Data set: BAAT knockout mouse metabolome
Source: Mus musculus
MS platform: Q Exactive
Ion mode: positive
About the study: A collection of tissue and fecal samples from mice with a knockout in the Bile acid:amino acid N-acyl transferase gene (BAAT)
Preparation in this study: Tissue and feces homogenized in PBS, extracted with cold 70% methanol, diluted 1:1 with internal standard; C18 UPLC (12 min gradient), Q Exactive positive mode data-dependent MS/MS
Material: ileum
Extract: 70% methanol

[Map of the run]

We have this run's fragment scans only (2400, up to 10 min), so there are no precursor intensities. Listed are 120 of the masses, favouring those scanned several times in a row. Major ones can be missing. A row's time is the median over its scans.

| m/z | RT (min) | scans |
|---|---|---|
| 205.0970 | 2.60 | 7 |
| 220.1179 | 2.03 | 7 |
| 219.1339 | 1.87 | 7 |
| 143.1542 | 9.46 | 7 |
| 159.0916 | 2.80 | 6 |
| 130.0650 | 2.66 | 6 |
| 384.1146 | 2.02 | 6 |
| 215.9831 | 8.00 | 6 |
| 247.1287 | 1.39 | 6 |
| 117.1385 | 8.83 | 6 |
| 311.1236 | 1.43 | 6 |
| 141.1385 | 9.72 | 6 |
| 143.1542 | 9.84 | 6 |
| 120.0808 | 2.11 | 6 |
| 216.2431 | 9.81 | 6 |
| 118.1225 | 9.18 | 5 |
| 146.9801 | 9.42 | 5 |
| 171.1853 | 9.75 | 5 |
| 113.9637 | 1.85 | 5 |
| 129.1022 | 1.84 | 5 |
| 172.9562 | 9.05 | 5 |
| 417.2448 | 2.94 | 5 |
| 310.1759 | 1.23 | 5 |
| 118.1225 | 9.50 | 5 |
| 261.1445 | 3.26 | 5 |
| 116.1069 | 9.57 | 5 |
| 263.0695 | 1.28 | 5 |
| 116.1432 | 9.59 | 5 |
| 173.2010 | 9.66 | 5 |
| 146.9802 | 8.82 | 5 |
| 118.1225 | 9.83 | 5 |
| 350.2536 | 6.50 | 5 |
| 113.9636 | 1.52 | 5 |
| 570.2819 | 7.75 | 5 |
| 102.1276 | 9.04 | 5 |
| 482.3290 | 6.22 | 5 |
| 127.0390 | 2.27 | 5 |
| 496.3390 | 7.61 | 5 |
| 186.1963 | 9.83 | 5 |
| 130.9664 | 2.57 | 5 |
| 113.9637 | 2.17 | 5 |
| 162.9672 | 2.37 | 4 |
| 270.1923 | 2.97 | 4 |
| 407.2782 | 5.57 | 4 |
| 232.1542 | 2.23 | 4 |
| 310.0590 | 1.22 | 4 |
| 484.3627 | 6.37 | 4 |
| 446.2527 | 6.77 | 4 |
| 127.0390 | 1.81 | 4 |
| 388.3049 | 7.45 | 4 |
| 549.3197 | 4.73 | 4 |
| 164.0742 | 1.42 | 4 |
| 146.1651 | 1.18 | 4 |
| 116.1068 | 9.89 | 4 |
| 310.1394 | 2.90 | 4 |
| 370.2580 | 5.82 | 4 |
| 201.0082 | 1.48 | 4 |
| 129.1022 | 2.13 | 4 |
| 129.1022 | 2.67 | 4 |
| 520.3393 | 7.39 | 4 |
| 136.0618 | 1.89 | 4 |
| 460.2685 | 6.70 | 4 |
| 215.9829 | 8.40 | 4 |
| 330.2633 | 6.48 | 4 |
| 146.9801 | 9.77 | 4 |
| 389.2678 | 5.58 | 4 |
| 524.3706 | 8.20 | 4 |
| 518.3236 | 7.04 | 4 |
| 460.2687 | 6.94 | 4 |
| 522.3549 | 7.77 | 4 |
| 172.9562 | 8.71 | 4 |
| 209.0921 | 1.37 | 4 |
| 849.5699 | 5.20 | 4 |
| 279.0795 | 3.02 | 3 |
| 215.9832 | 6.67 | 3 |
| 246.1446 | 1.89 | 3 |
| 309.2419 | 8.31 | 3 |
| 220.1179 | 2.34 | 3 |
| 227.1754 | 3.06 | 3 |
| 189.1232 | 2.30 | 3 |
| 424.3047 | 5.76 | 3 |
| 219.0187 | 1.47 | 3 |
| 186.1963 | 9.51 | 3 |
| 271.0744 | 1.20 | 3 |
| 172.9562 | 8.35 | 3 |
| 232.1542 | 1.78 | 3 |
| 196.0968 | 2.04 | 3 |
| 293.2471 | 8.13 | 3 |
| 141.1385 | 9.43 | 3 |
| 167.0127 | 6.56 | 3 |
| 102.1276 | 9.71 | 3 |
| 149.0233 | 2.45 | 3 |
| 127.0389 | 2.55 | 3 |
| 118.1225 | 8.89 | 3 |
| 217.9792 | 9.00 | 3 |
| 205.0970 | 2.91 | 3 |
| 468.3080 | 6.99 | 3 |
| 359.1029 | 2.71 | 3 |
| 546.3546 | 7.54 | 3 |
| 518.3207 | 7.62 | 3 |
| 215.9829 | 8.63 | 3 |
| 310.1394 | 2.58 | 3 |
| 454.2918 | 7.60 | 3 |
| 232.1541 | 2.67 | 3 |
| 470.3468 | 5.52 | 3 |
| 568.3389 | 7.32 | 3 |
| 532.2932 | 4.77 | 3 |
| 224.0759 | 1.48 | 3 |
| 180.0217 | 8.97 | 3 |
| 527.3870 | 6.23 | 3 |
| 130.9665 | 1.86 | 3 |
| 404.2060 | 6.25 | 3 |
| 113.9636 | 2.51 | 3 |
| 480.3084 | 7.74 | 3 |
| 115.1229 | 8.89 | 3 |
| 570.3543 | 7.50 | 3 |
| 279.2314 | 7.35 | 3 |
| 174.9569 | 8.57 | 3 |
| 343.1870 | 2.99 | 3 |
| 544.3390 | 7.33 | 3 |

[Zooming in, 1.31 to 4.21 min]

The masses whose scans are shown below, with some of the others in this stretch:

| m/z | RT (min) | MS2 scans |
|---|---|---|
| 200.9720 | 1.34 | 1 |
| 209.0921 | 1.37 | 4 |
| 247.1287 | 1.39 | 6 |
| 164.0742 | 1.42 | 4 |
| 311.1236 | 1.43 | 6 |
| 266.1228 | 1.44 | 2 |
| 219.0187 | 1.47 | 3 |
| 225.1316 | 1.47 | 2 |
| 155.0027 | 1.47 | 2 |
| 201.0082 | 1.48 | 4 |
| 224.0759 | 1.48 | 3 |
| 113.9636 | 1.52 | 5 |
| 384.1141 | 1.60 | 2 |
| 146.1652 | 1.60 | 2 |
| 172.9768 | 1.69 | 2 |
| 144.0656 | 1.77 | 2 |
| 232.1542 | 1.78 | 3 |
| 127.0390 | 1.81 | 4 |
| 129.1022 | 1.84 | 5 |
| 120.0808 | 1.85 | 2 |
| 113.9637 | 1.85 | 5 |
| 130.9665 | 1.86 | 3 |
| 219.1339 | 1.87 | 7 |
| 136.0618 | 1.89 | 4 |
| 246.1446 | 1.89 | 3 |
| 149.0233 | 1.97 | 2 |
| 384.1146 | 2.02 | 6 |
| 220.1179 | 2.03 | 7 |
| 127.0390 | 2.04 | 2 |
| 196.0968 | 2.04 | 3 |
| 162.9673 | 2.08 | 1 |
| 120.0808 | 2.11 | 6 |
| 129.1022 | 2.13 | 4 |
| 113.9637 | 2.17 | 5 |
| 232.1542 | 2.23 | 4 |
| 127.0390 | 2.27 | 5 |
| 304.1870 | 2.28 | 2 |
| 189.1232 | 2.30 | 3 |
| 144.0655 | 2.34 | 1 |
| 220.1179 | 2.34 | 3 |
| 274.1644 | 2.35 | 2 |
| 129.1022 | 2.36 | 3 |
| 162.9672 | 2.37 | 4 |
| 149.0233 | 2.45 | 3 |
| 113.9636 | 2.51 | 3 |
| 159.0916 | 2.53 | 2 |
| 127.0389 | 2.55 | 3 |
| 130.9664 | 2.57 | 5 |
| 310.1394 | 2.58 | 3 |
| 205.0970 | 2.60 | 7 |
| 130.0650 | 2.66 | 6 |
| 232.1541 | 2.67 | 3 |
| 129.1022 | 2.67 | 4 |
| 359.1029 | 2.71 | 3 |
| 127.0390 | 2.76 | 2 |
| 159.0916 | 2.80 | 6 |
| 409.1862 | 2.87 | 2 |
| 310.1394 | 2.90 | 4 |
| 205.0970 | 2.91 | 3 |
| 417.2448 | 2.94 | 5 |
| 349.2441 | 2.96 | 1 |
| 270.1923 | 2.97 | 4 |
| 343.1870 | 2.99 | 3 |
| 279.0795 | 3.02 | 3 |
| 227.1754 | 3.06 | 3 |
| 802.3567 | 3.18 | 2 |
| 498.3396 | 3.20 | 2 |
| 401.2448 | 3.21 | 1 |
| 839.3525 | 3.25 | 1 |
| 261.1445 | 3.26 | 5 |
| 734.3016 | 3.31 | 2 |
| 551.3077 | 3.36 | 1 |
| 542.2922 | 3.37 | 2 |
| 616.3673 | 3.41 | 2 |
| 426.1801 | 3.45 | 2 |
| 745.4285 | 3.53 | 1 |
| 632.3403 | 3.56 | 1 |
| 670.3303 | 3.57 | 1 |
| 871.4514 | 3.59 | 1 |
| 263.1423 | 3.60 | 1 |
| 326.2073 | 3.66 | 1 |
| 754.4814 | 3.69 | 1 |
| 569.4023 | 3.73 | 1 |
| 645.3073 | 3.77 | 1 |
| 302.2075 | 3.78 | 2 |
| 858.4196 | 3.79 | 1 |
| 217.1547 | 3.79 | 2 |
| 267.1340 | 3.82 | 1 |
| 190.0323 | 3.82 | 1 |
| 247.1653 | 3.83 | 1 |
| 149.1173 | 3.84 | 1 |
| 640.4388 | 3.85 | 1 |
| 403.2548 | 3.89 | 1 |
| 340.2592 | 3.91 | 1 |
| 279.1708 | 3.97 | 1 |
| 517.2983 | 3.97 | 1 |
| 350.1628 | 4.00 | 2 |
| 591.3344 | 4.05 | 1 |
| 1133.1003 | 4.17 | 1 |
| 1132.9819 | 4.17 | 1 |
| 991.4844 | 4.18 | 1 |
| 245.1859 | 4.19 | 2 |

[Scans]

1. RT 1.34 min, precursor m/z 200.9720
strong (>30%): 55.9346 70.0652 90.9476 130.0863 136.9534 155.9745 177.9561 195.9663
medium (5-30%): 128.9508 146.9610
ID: Reads as inorganic or metal-containing ion.

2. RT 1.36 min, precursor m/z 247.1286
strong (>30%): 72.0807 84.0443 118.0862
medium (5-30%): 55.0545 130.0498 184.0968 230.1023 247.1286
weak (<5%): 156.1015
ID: [M+H]+ of C10H18N2O5, probably gamma-glutamylvaline, CC(C)C(NC(=O)CCC(N)C(=O)O)C(=O)O.
Possible structures for C10H18N2O5 [M+H]+ (probability): gamma-glutamylvaline, CC(C)C(NC(=O)CCC(N)C(=O)O)C(=O)O, p=0.71 | 2-amino-5-[[(1S)-1-carboxybutyl]amino]-5-oxopentanoic acid, CCCC(NC(=O)CCC(N)C(=O)O)C(=O)O, p=0.04 | none of these, p=0.25
Peak assignments: 55.0545 C4H7+ | 72.0807 C4H10N+ valine immonium | 84.0443 C4H6NO+ | 118.0862 C5H12NO2+ (piece *NC(C(=O)O)C(C)C) | 130.0498 C5H8NO3+ (piece *C(=O)CCC(N)C(=O)O) | 156.1015 C8H14NO2+ loss of C2H5NO3 | 184.0968 C9H14NO3+ loss of CH5NO2 | 230.1023 C10H16NO5+ loss of NH3 | 247.1286 precursor

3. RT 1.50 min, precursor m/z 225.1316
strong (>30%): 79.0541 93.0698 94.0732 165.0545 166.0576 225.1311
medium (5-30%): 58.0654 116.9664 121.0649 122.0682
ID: The ion is C12H18NO3+. The selected precursor is its M+1 isotope peak.

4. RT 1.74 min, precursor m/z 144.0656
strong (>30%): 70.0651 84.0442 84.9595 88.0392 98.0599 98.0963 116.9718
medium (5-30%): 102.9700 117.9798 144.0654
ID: The ion is C6H10NO3+. Class: Carboxylic acids and derivatives.
Peak assignments: 70.0651 C4H8N+ loss of C2H2O3 | 84.0442 C4H6NO+ loss of C2H4O2 | 88.0392 C3H6NO2+ loss of C3H4O | 98.0599 C5H8NO+ loss of CH2O2 | 144.0654 precursor

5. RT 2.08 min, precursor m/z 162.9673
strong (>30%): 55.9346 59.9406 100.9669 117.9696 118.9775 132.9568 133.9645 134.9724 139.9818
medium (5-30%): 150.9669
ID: Reads as inorganic or metal-containing ion.

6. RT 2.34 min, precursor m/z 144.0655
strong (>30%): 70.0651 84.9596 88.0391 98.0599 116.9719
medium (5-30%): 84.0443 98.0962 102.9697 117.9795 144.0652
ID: The ion is C6H10NO3+.

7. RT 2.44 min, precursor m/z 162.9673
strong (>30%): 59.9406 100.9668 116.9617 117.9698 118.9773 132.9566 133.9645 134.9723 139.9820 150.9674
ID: Reads as inorganic or metal-containing ion.

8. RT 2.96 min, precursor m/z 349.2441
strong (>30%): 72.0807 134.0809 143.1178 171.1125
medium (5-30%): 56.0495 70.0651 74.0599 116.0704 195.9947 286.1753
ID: Best ion formula, uncertain: C15H33N4O5+. This ion alone may not settle the call.
Peak assignments: 56.0495 C3H6N+ | 70.0651 C4H8N+ | 72.0807 C4H10N+ | 74.0599 C3H8NO+ | 116.0704 C5H10NO2+ | 134.0809 C5H12NO3+ | 143.1178 C7H15N2O+ | 171.1125 C8H15N2O2+ | 286.1753 C13H24N3O4+

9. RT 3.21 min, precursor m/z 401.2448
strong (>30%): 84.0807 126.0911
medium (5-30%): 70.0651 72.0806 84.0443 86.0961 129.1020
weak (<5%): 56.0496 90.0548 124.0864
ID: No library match. Formula: undetermined. By mass alone: 129.1020 C6H13N2O+, 126.0911 C7H12NO+, 86.0961 C5H12N+, 84.0807 C5H10N+, 84.0443 C4H6NO+, 72.0806 C4H10N+, 70.0651 C4H8N+. Often a marker: 84.0807 (lysine or pipecolate immonium), 70.0651 (proline immonium); isomers are possible.

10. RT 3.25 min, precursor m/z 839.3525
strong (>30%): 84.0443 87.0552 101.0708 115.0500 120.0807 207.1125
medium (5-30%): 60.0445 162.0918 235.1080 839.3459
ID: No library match. Formula: undetermined. By mass alone: 120.0807 C8H10N+, 115.0500 C4H7N2O2+, 101.0708 C4H9N2O+, 87.0552 C3H7N2O+, 84.0443 C4H6NO+, 60.0445 C2H6NO+. Often a marker: 120.0807 (phenylalanine immonium), 84.0443 (glutamate or glutamine fragment); isomers are possible.

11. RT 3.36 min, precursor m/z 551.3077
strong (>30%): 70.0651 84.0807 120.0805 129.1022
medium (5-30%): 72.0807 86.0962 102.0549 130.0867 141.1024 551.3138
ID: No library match. Formula: undetermined. By mass alone: 141.1024 C7H13N2O+, 130.0867 C6H12NO2+, 129.1022 C6H13N2O+, 120.0805 C8H10N+, 102.0549 C4H8NO2+, 86.0962 C5H12N+, 84.0807 C5H10N+, 72.0807 C4H10N+, 70.0651 C4H8N+. Often a marker: 120.0805 (phenylalanine immonium), 86.0962 (leucine or isoleucine immonium), 84.0807 (lysine or pipecolate immonium); isomers are possible.

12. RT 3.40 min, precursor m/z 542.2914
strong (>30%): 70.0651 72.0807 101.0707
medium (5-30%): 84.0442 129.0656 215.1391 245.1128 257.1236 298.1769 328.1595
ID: Best ion formula, uncertain: C23H40N7O8+. Class: Polypeptides.
Peak assignments: 70.0651 C4H8N+ | 72.0807 C4H10N+ | 84.0442 C4H6NO+ | 101.0707 C4H9N2O+ | 129.0656 C5H9N2O2+ | 215.1391 C10H19N2O3+ | 245.1128 C10H17N2O5+

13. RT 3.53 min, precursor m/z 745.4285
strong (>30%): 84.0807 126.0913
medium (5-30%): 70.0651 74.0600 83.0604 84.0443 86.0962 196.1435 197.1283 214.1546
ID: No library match. Formula: undetermined. By mass alone: 126.0913 C7H12NO+, 86.0962 C5H12N+, 84.0807 C5H10N+, 84.0443 C4H6NO+, 83.0604 C4H7N2+, 74.0600 C3H8NO+, 70.0651 C4H8N+. Often a marker: 86.0962 (leucine or isoleucine immonium), 84.0807 (lysine or pipecolate immonium), 84.0443 (glutamate or glutamine fragment); isomers are possible.

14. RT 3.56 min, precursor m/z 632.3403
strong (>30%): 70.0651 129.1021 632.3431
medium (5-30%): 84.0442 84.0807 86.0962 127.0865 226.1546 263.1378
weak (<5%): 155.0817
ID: Ion C30H46N7O8+, likely [M+H]+ of C30H45N7O8; structure open.
Possible structures for C30H45N7O8 [M+H]+ (probability): NCCCCC(NC(=O)C1CCCN1C(=O)CNC(=O)C(N)CO)C(=O)N1CCCC1C(=O)NC(Cc1ccccc1)C(=O)O (in silico), p=0.18 | none of these, p=0.82
Peak assignments: 70.0651 C4H8N+ | 84.0442 C4H6NO+ | 84.0807 C5H10N+ | 86.0962 C5H12N+ | 127.0865 C6H11N2O+ | 129.1021 C6H13N2O+ | 155.0817 C7H11N2O2+ | 226.1546 C11H20N3O2+ | 263.1378 C14H19N2O3+ | 632.3431 precursor

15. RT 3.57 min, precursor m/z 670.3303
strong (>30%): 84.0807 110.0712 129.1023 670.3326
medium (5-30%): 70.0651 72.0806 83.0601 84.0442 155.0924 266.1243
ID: Ion C28H48N9O8S+, likely [M+H]+ of C28H47N9O8S; structure open.
Peak assignments: 70.0651 C4H8N+ | 72.0806 C4H10N+ | 83.0601 C4H7N2+ | 84.0442 C4H6NO+ | 84.0807 C5H10N+ | 110.0712 C5H8N3+ | 129.1023 C6H13N2O+ | 155.0924 C6H11N4O+ | 266.1243 C11H16N5O3+ | 670.3326 precursor

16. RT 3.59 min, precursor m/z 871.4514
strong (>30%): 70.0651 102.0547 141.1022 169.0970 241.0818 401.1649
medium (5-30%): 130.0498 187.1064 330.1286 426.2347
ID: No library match. Formula: undetermined. By mass alone: 169.0970 C8H13N2O2+, 141.1022 C7H13N2O+, 130.0498 C5H8NO3+, 102.0547 C4H8NO2+, 70.0651 C4H8N+. Often a marker: 70.0651 (proline immonium); isomers are possible.

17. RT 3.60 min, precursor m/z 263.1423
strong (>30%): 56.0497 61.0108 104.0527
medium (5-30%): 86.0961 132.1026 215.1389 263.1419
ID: Ion C11H23N2O3S+, likely [M+H]+ of C11H22N2O3S; structure open.
Possible structures for C11H22N2O3S [M+H]+ (probability): methionylisoleucine, CCC(C)C(NC(=O)C(N)CCSC)C(=O)O, p=0.42 | Met-Leu, CSCCC(N)C(=O)NC(CC(C)C)C(=O)O, p=0.17 | none of these, p=0.41
Peak assignments: 56.0497 C3H6N+ | 61.0108 C2H5S+ | 86.0961 C5H12N+ | 104.0527 C4H10NS+ | 132.1026 C6H14NO2+ | 215.1389 C10H19N2O3+ loss of CH4S | 263.1419 precursor

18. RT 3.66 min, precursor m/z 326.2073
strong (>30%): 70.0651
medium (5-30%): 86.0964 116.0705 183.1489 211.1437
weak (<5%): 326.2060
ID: Ion C16H28N3O4+, likely [M+H]+ of C16H27N3O4; structure open.
Possible structures for C16H27N3O4 [M+H]+ (probability): Pro-Ile-Pro, CCC(C)C(NC(=O)C1CCCN1)C(=O)N1CCCC1C(=O)O, p=0.15 | Ile-Pro-Pro, CCC(C)C(N)C(=O)N1CCCC1C(=O)N1CCCC1C(=O)O, p=0.08 | Pro-Leu-Pro, CC(C)CC(NC(=O)C1CCCN1)C(=O)N1CCCC1C(=O)O, p=0.07 | none of these, p=0.70
Peak assignments: 70.0651 C4H8N+ | 86.0964 C5H12N+ | 116.0705 C5H10NO2+ | 183.1489 C10H19N2O+ | 211.1437 C11H19N2O2+ | 326.2060 precursor

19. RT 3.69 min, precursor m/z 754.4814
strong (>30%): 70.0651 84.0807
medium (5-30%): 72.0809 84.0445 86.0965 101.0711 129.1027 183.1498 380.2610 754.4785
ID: The ion is C35H64N9O9+. Class: Polypeptides.
Peak assignments: 70.0651 C4H8N+ | 72.0809 C4H10N+ | 84.0445 C4H6NO+ | 84.0807 C5H10N+ | 86.0965 C5H12N+ | 101.0711 C4H9N2O+ | 129.1027 C6H13N2O+ | 183.1498 C10H19N2O+ | 380.2610 C14H34N7O5+ | 754.4785 precursor

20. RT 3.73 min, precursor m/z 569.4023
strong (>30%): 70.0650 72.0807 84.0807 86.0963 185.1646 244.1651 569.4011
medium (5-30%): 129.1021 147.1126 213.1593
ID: Ion C28H53N6O6+, likely [M+H]+ of C28H52N6O6; structure open. Class: Polypeptides.
Peak assignments: 70.0650 C4H8N+ | 72.0807 C4H10N+ | 84.0807 C5H10N+ | 86.0963 C5H12N+ | 129.1021 C6H13N2O+ | 147.1126 C6H15N2O2+ | 185.1646 C10H21N2O+ | 213.1593 C11H21N2O2+ | 244.1651 C11H22N3O3+ | 569.4011 precursor

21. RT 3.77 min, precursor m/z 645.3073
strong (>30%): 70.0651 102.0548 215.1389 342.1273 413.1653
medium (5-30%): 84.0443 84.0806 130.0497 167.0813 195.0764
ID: Ion C27H45N6O12+, likely [M+H]+ of C27H44N6O12; structure open. Class: Polypeptides.
Peak assignments: 70.0651 C4H8N+ | 84.0443 C4H6NO+ | 84.0806 C5H10N+ | 102.0548 C4H8NO2+ | 130.0497 C5H8NO3+ | 167.0813 C8H11N2O2+ | 195.0764 C9H11N2O3+ | 215.1389 C10H19N2O3+

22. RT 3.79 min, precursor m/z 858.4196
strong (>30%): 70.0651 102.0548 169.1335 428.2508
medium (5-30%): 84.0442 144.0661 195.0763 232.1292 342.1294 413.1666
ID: Ion C36H60N9O15+, likely [M+H]+ of C36H59N9O15; structure open. Class: Polypeptides.
Peak assignments: 70.0651 C4H8N+ | 84.0442 C4H6NO+ | 102.0548 C4H8NO2+ | 144.0661 C6H10NO3+ | 169.1335 C9H17N2O+ | 195.0763 C9H11N2O3+ | 232.1292 C9H18N3O4+

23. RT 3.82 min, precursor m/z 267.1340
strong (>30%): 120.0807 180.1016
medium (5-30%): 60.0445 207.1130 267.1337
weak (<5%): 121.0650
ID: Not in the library, but it fragments like 3-hydroxypentanoyl phenylalanine (CCC(O)CC(=O)NC(Cc1ccccc1)C(=O)O) offset by +0.9952 = +N -CH. So [M+H]+ of C13H18N2O4. Treat the relationship as a lead only.
Peak assignments: 60.0445 C2H6NO+ | 120.0807 C8H10N+ | 121.0650 C8H9O+ | 180.1016 C10H14NO2+ loss of C3H5NO2 | 207.1130 C11H15N2O2+ loss of C2H4O2 | 267.1337 precursor

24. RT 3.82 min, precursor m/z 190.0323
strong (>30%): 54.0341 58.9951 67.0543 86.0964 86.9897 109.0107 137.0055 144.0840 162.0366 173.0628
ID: The ion is C10H8NOS+. A better scan would help confirm this.
Peak assignments: 54.0341 C3H4N+ | 58.9951 C2H3S+ | 86.9897 C3H3OS+ | 109.0107 C6H5S+ loss of C4H3NO | 137.0055 C7H5OS+ loss of C3H3N | 162.0366 C9H8NS+ loss of CO

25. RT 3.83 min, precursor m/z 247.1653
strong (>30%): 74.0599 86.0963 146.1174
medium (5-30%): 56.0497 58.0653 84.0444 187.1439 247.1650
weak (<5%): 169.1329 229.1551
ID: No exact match. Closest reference: Thr-Ile, CCC(C)C(NC(=O)C(N)C(C)O)C(=O)O ([M+H]+ 233.1496), shifted by +14.0157 (+CH2). That gives C11H22N2O4 ([M+H]+). Reads as one more CH2 (methylated form or homolog). Treat the relationship as a lead only.
Peak assignments: 56.0497 C3H6N+ | 58.0653 C3H8N+ | 74.0599 C3H8NO+ | 84.0444 C4H6NO+ | 86.0963 C5H12N+ | 146.1174 C7H16NO2+ | 169.1329 C9H17N2O+ loss of C2H6O3 | 187.1439 C9H19N2O2+ loss of C2H4O2 | 229.1551 C11H21N2O3+ loss of H2O | 247.1650 precursor

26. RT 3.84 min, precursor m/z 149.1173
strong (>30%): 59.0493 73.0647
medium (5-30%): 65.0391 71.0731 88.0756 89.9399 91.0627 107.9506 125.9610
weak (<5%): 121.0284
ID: Ion C7H17O3+, likely [M+H]+ of C7H16O3; structure open. Class: Organooxygen compounds.
Peak assignments: 59.0493 C3H7O+ loss of C4H10O2 | 65.0391 C5H5+ | 73.0647 C4H9O+ loss of C3H8O2

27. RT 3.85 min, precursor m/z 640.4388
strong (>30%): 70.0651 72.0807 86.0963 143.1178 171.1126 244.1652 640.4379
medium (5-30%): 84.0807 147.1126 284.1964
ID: Ion C31H58N7O7+, likely [M+H]+ of C31H57N7O7; structure open.
Peak assignments: 70.0651 C4H8N+ | 72.0807 C4H10N+ | 84.0807 C5H10N+ | 86.0963 C5H12N+ | 143.1178 C7H15N2O+ | 147.1126 C6H15N2O2+ | 171.1126 C8H15N2O2+ | 244.1652 C11H22N3O3+ | 284.1964 C14H26N3O3+ | 640.4379 precursor

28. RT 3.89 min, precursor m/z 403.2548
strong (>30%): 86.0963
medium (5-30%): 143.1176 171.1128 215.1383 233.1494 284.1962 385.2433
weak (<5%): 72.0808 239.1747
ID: Ion C18H35N4O6+, likely [M+H]+ of C18H34N4O6; structure open. Class: Polypeptides.
Peak assignments: 72.0808 C4H10N+ | 86.0963 C5H12N+ | 143.1176 C7H15N2O+ | 171.1128 C8H15N2O2+ | 215.1383 C10H19N2O3+ | 233.1494 C10H21N2O4+ | 239.1747 C13H23N2O2+ | 284.1962 C14H26N3O3+ | 385.2433 C18H33N4O5+ loss of H2O

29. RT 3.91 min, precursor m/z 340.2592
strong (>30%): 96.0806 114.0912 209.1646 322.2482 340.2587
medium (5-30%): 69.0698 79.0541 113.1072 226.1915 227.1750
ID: The ion is C18H34N3O3+. Class: Lactams.
Peak assignments: 69.0698 C5H9+ | 79.0541 C6H7+ | 96.0806 C6H10N+ | 113.1072 C6H13N2+ | 114.0912 C6H12NO+ | 209.1646 C12H21N2O+ | 226.1915 C12H24N3O+ | 227.1750 C12H23N2O2+ | 322.2482 C18H32N3O2+ loss of H2O | 340.2587 precursor

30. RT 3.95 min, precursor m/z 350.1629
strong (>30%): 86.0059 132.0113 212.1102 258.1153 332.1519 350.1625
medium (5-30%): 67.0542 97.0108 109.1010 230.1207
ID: Ion C15H28NO6S+, likely [M+H]+ of C15H27NO6S; structure open.
Possible structures for C15H27NO6S [M+H]+ (probability): O=C(CCCCCCCC1NC(C(=O)O)CS1)OCC(O)CO (in silico), p=0.21 | none of these, p=0.79
Peak assignments: 67.0542 C5H7+ | 86.0059 C3H4NS+ | 97.0108 C5H5S+ | 109.1010 C8H13+ | 132.0113 C4H6NO2S+ | 212.1102 C11H18NOS+ | 230.1207 C11H20NO2S+ | 258.1153 C12H20NO3S+ loss of C3H8O3 | 332.1519 C15H26NO5S+ loss of H2O | 350.1625 precursor

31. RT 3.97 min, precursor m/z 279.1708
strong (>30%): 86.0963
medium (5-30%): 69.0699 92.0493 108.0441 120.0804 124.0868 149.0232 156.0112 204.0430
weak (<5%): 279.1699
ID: Ion C15H23N2O3+, likely [M+H]+ of C15H22N2O3; structure open. Class: Carboxylic acids and derivatives.
Possible structures for C15H22N2O3 [M+H]+ (probability): H-Ile-Phe, CCC(C)C(N)C(=O)NC(Cc1ccccc1)C(=O)O, p=0.17 | H-Leu-Phe-OH, CC(C)CC(N)C(=O)NC(Cc1ccccc1)C(=O)O, p=0.06 | none of these, p=0.77
Peak assignments: 69.0699 C5H9+ | 86.0963 C5H12N+ | 92.0493 C6H6N+ | 108.0441 C6H6NO+ | 120.0804 C8H10N+ | 149.0232 C8H5O3+ | 279.1699 precursor

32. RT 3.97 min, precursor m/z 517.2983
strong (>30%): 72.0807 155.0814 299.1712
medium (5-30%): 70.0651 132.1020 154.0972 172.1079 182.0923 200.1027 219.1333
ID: Ion C22H41N6O8+, likely [M+H]+ of C22H40N6O8; structure open. Class: Carboxylic acids and derivatives.
Possible structures for C22H40N6O8 [M+H]+ (probability): CC(C)CC(NC(=O)C(CO)NC(=O)C(NC(=O)C(C)NC(=O)C(N)CCC(N)=O)C(C)C)C(=O)O (in silico), p=0.12 | none of these, p=0.88
Peak assignments: 70.0651 C4H8N+ | 72.0807 C4H10N+ | 132.1020 C6H14NO2+ | 154.0972 C7H12N3O+ | 155.0814 C7H11N2O2+ | 172.1079 C7H14N3O2+ | 182.0923 C8H12N3O2+ | 200.1027 C8H14N3O3+ | 219.1333 C9H19N2O4+ | 299.1712 C13H23N4O4+

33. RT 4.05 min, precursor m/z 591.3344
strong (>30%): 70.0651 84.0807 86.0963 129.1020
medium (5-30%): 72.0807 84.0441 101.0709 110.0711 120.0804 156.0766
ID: Best ion formula, uncertain: C25H47N6O10+. This ion alone may not settle the call.
Peak assignments: 70.0651 C4H8N+ | 72.0807 C4H10N+ | 84.0441 C4H6NO+ | 84.0807 C5H10N+ | 86.0963 C5H12N+ | 101.0709 C4H9N2O+ | 110.0711 C5H8N3+ | 120.0804 C8H10N+ | 129.1020 C6H13N2O+ | 156.0766 C6H10N3O2+

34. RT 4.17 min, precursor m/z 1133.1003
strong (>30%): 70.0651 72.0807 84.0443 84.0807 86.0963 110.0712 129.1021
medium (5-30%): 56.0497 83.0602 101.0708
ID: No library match. Formula: undetermined. By mass alone: 129.1021 C6H13N2O+, 110.0712 C5H8N3+, 101.0708 C4H9N2O+, 86.0963 C5H12N+, 84.0807 C5H10N+, 84.0443 C4H6NO+, 83.0602 C4H7N2+, 72.0807 C4H10N+, 70.0651 C4H8N+, 56.0497 C3H6N+. Often a marker: 110.0712 (histidine immonium), 86.0963 (leucine or isoleucine immonium), 84.0807 (lysine or pipecolate immonium); isomers are possible.

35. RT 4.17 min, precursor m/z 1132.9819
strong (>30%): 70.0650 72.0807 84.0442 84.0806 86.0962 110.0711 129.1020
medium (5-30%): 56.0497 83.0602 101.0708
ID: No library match. Formula: undetermined. By mass alone: 129.1020 C6H13N2O+, 110.0711 C5H8N3+, 101.0708 C4H9N2O+, 86.0962 C5H12N+, 84.0806 C5H10N+, 84.0442 C4H6NO+, 83.0602 C4H7N2+, 72.0807 C4H10N+, 70.0650 C4H8N+, 56.0497 C3H6N+. Often a marker: 110.0711 (histidine immonium), 86.0962 (leucine or isoleucine immonium), 84.0806 (lysine or pipecolate immonium); isomers are possible.

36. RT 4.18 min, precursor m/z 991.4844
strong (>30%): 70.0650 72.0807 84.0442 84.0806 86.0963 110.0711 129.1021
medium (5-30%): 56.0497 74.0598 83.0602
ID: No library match. Formula: undetermined. By mass alone: 129.1021 C6H13N2O+, 110.0711 C5H8N3+, 86.0963 C5H12N+, 84.0806 C5H10N+, 84.0442 C4H6NO+, 83.0602 C4H7N2+, 74.0598 C3H8NO+, 72.0807 C4H10N+, 70.0650 C4H8N+, 56.0497 C3H6N+. Often a marker: 110.0711 (histidine immonium), 86.0963 (leucine or isoleucine immonium), 84.0806 (lysine or pipecolate immonium); isomers are possible.

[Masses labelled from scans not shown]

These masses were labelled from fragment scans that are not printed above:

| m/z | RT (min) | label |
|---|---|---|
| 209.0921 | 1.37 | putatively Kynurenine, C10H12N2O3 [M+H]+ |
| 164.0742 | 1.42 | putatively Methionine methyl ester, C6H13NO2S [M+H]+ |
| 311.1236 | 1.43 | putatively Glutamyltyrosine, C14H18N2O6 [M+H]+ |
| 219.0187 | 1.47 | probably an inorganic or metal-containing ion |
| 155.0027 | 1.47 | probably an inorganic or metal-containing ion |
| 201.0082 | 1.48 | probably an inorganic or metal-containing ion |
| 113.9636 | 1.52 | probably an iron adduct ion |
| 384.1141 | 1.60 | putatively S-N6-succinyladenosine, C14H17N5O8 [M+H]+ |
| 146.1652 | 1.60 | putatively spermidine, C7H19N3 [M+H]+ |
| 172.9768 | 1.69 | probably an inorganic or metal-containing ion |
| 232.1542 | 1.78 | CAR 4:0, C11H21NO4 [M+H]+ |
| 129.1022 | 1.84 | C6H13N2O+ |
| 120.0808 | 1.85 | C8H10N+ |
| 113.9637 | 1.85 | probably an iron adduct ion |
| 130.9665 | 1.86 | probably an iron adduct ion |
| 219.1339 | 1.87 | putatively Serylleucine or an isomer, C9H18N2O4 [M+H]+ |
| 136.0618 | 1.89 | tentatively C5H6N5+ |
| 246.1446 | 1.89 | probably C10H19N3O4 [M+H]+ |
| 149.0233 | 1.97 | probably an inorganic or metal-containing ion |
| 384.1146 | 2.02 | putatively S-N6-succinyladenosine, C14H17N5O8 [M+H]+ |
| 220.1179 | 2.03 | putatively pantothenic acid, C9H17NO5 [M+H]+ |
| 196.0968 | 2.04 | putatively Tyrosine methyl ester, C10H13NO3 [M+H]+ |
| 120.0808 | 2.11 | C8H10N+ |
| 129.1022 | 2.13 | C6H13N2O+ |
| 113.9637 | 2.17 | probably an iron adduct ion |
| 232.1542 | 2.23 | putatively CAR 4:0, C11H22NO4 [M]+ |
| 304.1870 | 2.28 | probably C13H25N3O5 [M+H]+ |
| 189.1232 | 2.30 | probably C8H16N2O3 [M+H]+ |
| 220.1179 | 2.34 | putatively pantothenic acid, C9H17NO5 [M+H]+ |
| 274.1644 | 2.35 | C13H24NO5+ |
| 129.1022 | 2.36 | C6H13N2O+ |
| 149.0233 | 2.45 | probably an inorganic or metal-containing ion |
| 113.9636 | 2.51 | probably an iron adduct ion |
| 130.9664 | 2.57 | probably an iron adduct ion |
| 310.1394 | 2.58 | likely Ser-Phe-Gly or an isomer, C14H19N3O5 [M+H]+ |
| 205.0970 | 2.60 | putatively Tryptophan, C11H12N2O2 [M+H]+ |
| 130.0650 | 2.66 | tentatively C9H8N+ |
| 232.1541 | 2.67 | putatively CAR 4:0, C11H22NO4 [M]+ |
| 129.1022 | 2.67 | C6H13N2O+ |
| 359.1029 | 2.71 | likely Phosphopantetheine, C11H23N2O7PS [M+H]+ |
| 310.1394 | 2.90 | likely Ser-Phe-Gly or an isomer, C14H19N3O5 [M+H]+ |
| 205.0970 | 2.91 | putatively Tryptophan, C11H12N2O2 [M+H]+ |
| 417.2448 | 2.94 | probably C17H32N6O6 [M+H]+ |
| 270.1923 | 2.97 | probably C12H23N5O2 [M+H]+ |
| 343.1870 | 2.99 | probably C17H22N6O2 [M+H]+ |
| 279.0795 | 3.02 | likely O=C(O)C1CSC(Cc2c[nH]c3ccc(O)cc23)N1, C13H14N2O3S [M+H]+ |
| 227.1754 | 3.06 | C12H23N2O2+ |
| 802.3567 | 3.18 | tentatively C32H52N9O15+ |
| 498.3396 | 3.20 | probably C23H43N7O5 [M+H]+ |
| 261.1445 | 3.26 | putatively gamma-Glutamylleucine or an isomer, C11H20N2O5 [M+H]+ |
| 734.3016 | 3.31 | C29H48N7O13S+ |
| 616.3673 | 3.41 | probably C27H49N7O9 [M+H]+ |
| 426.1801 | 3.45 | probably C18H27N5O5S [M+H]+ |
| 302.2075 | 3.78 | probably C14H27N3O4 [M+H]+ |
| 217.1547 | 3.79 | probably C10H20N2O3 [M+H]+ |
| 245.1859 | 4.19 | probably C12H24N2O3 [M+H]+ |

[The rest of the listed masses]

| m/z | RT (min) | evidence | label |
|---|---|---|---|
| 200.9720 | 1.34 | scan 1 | probably an inorganic or metal-containing ion |
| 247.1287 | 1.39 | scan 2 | likely gamma-glutamylvaline, C10H18N2O5 [M+H]+ |
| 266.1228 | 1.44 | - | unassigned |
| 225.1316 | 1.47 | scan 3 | perhaps an isotope peak of C12H18NO3+ |
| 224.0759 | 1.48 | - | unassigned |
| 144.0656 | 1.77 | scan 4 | C6H10NO3+ |
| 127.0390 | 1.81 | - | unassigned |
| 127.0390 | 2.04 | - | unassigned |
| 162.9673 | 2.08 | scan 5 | probably an inorganic or metal-containing ion |
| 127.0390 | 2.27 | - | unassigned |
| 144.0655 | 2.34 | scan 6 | probably C6H10NO3+ |
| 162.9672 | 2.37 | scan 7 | probably an inorganic or metal-containing ion |
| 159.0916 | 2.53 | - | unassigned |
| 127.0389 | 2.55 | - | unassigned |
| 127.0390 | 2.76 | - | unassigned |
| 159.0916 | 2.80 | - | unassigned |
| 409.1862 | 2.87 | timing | probably [2M+H]+ of the molecule that gives 205.0970 (putatively Tryptophan) |
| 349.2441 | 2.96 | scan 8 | tentatively C15H33N4O5+ |
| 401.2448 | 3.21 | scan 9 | unassigned |
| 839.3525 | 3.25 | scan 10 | unassigned |
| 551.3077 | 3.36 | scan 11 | unassigned |
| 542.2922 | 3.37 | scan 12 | tentatively C23H40N7O8+ |
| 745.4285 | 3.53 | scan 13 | unassigned |
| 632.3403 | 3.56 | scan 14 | probably C30H45N7O8 [M+H]+ |
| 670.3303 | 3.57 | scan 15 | probably C28H47N9O8S [M+H]+ |
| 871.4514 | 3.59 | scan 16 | unassigned |
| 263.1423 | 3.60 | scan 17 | probably C11H22N2O3S [M+H]+ |
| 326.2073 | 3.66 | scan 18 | probably C16H27N3O4 [M+H]+ |
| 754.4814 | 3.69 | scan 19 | C35H64N9O9+ |
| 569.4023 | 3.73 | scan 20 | probably C28H52N6O6 [M+H]+ |
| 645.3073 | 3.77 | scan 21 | probably C27H44N6O12 [M+H]+ |
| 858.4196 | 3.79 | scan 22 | probably C36H59N9O15 [M+H]+ |
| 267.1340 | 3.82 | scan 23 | probably C13H18N2O4 [M+H]+ |
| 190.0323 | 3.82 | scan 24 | probably C10H8NOS+ |
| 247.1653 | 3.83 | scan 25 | probably C11H22N2O4 [M+H]+ |
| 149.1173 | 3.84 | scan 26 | probably C7H16O3 [M+H]+ |
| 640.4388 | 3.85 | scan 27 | probably C31H57N7O7 [M+H]+ |
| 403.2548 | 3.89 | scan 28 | probably C18H34N4O6 [M+H]+ |
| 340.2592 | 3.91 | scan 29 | C18H34N3O3+ |
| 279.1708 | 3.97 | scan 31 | probably C15H22N2O3 [M+H]+ |
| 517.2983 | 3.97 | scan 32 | probably C22H40N6O8 [M+H]+ |
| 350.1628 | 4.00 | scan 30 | probably C15H27NO6S [M+H]+ |
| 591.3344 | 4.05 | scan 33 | tentatively C25H47N6O10+ |
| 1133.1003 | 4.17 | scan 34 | unassigned |
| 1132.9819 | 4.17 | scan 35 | unassigned |
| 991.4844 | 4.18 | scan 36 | unassigned |

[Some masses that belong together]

- At 2.91 min, 2 masses probably come from one molecule, putatively Tryptophan (C11H12N2O2): 205.0970 [M+H]+ and 409.1862 [2M+H]+.